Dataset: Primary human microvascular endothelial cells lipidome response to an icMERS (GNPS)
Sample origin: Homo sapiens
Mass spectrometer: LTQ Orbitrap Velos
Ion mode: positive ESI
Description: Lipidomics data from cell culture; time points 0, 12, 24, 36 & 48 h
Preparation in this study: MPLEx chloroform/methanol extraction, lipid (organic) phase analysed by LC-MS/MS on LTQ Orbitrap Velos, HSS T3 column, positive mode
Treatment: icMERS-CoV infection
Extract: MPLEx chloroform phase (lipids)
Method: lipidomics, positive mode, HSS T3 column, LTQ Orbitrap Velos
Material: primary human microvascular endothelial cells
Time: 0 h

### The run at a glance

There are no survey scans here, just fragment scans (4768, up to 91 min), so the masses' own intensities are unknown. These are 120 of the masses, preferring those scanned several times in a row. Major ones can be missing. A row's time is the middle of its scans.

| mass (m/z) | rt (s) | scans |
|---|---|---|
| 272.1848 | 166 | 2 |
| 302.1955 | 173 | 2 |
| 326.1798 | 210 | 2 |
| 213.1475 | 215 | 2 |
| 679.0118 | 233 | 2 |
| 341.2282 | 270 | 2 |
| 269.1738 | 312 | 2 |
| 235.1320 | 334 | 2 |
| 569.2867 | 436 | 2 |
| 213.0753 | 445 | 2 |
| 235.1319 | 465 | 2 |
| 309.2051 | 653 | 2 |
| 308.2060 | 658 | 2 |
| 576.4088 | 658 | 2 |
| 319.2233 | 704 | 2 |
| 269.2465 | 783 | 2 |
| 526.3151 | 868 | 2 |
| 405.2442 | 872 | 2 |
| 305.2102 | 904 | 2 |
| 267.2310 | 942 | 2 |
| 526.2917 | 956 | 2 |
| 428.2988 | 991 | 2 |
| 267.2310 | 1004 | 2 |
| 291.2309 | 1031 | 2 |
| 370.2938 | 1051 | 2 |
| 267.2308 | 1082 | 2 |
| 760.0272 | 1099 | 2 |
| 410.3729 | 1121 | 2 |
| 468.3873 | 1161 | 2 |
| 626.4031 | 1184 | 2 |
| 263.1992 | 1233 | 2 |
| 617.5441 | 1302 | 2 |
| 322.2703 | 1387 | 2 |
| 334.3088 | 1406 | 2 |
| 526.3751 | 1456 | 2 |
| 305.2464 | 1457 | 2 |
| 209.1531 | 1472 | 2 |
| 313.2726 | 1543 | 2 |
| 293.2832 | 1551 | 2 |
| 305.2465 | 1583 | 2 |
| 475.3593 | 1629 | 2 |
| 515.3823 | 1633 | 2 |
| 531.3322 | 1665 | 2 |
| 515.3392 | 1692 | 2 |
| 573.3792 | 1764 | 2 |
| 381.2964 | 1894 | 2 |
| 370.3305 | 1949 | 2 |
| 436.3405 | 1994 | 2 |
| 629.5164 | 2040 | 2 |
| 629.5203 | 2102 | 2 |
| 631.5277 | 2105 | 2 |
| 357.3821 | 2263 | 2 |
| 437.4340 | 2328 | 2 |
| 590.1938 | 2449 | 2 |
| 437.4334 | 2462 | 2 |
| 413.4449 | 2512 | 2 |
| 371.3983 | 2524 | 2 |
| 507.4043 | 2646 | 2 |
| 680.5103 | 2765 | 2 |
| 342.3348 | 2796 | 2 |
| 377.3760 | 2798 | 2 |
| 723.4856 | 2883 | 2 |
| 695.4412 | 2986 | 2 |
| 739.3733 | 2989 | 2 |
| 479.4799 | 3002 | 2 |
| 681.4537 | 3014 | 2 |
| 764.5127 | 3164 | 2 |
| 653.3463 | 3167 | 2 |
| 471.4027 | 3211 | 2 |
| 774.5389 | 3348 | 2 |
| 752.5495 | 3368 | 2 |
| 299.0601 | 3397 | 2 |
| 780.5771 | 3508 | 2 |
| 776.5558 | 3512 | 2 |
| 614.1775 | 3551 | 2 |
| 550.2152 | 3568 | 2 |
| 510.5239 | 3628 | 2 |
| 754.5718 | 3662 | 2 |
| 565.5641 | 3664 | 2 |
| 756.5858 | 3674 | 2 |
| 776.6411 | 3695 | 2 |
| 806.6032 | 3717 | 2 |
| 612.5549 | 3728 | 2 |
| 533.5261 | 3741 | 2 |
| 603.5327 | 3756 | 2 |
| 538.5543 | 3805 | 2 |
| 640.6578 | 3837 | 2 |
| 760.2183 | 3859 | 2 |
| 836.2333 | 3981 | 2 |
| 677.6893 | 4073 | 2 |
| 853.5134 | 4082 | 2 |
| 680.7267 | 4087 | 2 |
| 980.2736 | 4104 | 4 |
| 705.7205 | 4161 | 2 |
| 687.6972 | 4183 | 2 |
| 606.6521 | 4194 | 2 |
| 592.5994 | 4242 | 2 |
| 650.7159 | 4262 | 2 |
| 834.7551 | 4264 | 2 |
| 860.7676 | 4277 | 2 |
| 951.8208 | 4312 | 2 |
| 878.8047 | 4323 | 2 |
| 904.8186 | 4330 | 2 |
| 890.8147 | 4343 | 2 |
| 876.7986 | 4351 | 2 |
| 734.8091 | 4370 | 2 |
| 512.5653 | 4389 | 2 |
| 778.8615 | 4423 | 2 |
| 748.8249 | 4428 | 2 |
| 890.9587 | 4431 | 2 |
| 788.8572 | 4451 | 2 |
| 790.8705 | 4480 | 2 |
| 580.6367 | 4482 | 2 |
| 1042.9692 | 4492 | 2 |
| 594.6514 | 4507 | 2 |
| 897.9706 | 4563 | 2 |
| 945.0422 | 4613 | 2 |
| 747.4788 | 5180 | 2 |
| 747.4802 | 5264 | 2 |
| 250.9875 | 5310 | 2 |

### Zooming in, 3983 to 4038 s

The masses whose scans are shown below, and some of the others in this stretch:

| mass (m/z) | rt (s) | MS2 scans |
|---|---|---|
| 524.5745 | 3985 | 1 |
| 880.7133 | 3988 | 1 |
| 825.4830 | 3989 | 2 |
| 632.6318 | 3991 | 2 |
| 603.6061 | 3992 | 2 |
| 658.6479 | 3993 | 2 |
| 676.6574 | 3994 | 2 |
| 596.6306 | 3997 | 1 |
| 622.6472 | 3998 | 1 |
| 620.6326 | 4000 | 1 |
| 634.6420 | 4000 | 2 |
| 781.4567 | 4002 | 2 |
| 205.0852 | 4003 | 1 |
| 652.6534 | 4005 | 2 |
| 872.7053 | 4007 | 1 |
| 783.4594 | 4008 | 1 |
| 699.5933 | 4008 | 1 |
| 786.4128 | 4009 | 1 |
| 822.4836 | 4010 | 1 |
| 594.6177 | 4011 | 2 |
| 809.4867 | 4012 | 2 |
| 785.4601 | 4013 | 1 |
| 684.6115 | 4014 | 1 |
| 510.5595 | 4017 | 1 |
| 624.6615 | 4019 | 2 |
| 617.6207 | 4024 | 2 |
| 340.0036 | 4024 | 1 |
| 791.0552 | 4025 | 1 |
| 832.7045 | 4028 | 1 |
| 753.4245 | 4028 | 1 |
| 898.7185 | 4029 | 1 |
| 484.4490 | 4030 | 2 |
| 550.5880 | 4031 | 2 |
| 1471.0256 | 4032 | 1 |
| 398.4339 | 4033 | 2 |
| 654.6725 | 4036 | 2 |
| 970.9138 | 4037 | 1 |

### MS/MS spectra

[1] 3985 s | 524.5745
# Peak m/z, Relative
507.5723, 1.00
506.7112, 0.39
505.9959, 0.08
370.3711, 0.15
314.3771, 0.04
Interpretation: Composition C35H74NO+; not identified further. Confidence 0.90.

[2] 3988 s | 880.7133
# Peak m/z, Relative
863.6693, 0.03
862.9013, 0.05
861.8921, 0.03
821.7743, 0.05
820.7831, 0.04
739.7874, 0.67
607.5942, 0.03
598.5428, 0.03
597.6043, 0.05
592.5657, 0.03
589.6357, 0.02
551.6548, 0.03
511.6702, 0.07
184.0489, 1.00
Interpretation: Best ion formula, uncertain: C52H99NO7P+. A better scan would help confirm this. Confidence 0.73.

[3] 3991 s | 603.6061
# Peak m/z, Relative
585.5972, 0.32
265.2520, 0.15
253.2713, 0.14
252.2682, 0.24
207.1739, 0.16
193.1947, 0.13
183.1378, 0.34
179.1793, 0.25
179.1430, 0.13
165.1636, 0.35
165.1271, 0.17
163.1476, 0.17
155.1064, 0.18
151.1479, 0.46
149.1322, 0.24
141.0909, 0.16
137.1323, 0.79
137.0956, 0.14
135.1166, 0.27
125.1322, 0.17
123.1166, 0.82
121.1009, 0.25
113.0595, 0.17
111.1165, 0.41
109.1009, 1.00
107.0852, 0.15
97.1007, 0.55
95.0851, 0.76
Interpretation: The ion is best explained as C41H79O2+.
Annotated peaks: 585.5972 = C41H77O+ loss of H2O; 265.2520 = C18H33O+; 207.1739 = C14H23O+; 193.1947 = C14H25+; 183.1378 = C11H19O2+; 179.1793 = C13H23+; 179.1430 = C12H19O+; 165.1636 = C12H21+; 165.1271 = C11H17O+; 163.1476 = C12H19+; 155.1064 = C9H15O2+; 151.1479 = C11H19+; 149.1322 = C11H17+; 141.0909 = C8H13O2+; 137.1323 = C10H17+; 137.0956 = C9H13O+; 135.1166 = C10H15+; 125.1322 = C9H17+; 123.1166 = C9H15+; 121.1009 = C9H13+; 113.0595 = C6H9O2+; 111.1165 = C8H15+; 109.1009 = C8H13+; 107.0852 = C8H11+; 97.1007 = C7H13+; 95.0851 = C7H11+

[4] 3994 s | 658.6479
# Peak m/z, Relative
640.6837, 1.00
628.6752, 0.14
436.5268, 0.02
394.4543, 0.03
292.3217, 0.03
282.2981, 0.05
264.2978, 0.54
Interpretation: Composition C44H84NO2+; not identified further. A better scan would help confirm this. Much of the strong signal is not assigned to this ion.

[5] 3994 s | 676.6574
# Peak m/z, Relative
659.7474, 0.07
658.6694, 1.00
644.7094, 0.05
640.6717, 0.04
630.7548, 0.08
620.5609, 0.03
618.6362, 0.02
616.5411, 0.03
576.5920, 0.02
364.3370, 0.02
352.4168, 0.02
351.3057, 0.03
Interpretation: Reads as inorganic or metal-containing ion. Confidence 0.65.

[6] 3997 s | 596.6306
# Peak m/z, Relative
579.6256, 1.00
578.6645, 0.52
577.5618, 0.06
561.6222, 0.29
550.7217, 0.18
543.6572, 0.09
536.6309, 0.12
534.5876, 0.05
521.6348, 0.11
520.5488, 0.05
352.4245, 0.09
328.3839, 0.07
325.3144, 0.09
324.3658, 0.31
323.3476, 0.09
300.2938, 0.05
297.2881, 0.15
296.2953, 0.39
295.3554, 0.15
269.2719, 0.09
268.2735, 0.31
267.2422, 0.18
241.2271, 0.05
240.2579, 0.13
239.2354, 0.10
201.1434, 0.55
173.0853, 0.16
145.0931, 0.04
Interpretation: Best ion formula, uncertain: C39H82NO2+. A better scan would help confirm this.

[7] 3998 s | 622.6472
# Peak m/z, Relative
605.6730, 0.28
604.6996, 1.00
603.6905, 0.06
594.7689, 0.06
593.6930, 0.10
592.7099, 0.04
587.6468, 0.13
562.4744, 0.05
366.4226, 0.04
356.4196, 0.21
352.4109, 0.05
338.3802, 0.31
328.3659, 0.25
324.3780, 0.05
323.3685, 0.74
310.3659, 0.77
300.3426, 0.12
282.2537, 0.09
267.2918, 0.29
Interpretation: Best ion formula, uncertain: C41H84NO2+. A better scan would help confirm this.

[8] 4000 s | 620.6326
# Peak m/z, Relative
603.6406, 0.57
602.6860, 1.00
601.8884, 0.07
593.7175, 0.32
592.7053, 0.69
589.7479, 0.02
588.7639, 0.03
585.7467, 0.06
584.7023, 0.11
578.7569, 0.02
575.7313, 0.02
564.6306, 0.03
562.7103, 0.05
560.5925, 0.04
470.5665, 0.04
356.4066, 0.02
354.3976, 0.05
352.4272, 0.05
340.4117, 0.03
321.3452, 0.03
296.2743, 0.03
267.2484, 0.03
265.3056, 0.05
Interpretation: Reads as inorganic or metal-containing ion. Confidence 0.65.

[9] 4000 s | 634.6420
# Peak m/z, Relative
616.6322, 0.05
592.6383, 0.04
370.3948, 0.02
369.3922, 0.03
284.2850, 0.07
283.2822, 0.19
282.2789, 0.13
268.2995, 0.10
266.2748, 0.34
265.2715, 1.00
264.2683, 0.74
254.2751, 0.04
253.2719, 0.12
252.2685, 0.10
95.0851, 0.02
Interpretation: Reads as inorganic or metal-containing ion. A better scan would help confirm this. Confidence 0.70.

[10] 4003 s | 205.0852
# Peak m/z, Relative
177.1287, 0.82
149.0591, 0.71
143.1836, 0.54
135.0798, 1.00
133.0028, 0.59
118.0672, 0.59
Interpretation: Best ion formula, uncertain: C12H13O3+.

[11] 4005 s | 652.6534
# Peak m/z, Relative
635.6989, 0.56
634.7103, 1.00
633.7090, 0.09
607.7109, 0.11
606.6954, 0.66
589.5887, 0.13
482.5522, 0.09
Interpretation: Reads as inorganic or metal-containing ion. Confidence 0.80.

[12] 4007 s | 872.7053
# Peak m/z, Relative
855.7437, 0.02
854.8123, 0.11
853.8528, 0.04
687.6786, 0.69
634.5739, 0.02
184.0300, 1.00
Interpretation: Likely the lipid PC 42:1 (C50H98NO8P, [M+H]+). A better scan would help confirm this. Confidence 0.79.

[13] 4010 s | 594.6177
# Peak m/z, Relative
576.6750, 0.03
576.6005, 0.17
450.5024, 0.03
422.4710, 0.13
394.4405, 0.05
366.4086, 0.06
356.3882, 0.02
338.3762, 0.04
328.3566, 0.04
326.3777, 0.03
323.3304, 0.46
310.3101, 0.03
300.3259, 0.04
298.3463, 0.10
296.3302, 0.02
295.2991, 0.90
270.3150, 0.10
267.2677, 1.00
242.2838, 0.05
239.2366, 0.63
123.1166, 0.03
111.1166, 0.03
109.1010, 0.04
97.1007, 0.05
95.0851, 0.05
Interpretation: Formula candidates: C39H80NO2+ 0.59. Top candidate: [M+H]+ of C39H79NO2. Assuming C39H80NO2+: assigned ions: 422.4710 C29H60N+, 394.4405 C27H56N+, 366.4086 C25H52N+, 323.3304 C22H43O+, 298.3463 C20H44N+, 295.2991 C20H39O+, 270.3150 C18H40N+, 267.2677 C18H35O+, 242.2838 C16H36N+, 239.2366 C16H31O+, 109.1010 C8H13+, 97.1007 C7H13+, 95.0851 C7H11+.

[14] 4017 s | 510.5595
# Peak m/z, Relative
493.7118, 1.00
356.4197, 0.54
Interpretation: Composition C34H72NO+; not identified further. A better scan would help confirm this.

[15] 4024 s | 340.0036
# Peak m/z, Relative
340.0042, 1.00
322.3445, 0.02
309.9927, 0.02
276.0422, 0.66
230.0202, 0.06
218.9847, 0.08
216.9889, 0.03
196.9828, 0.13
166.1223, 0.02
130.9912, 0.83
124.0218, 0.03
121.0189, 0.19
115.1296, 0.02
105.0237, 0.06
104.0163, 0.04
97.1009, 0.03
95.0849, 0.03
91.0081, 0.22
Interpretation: Formula candidates: C12H10N3O5S2+ 0.13.

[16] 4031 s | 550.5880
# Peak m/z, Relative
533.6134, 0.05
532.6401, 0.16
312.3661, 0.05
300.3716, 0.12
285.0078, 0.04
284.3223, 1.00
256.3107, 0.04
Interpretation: Best ion formula, uncertain: C37H76NO+. A better scan would help confirm this.

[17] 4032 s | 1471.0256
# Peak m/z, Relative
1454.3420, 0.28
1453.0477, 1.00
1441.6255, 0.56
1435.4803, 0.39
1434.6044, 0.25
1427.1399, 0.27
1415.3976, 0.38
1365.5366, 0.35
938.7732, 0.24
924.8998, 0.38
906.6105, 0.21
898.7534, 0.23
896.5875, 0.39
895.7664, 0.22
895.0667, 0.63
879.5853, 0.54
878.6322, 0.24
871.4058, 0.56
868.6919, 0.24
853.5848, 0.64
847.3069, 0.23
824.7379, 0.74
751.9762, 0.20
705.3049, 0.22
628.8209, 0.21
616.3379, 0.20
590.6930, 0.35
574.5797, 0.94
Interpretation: Best ion formula, uncertain: C81H150NO17P2+. A better scan would help confirm this. Much of the strong signal is not assigned to this ion.

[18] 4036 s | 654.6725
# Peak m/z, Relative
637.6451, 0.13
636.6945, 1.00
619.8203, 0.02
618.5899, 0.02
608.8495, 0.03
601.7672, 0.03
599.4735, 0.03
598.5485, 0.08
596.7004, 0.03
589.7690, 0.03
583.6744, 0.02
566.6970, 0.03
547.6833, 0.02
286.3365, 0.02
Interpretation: Reads as inorganic or metal-containing ion. Confidence 0.65.

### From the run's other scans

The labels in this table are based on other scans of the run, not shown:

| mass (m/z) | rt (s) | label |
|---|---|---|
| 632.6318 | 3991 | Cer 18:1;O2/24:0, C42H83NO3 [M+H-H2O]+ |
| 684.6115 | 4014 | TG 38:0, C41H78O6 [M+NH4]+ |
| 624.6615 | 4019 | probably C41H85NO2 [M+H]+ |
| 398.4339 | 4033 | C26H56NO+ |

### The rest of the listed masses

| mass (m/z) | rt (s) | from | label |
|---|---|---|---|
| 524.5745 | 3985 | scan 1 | C35H74NO+ |
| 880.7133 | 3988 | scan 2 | tentatively C52H99NO7P+ |
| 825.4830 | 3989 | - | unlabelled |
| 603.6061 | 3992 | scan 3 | C41H79O2+ |
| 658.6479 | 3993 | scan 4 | probably C44H84NO2+ (the spectrum may be mixed) |
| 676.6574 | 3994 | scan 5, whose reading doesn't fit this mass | unlabelled |
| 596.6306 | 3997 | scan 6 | tentatively C39H82NO2+ |
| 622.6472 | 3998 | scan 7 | tentatively C41H84NO2+ |
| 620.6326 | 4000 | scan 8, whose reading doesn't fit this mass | unlabelled |
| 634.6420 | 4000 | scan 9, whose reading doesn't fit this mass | unlabelled |
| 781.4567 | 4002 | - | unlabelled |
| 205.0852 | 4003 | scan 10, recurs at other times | tentatively C12H13O3+ (perhaps background, or a peak's tail) |
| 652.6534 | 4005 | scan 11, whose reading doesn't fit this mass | unlabelled |
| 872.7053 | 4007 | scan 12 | likely PC 42:1, C50H98NO8P [M+H]+ |
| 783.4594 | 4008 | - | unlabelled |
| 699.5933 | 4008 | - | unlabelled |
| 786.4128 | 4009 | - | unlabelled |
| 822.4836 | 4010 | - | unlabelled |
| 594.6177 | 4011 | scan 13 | unlabelled |
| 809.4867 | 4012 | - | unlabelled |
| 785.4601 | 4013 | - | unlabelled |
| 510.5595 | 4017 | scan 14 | probably C34H72NO+ |
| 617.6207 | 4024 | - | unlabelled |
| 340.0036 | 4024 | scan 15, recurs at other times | unlabelled (perhaps background, or a peak's tail) |
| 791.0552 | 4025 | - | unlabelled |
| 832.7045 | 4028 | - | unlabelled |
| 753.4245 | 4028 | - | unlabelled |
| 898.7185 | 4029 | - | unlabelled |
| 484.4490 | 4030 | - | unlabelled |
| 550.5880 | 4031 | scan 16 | tentatively C37H76NO+ |
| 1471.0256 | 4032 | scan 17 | tentatively C81H150NO17P2+ (the spectrum may be mixed) |
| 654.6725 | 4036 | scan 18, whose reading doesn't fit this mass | unlabelled |
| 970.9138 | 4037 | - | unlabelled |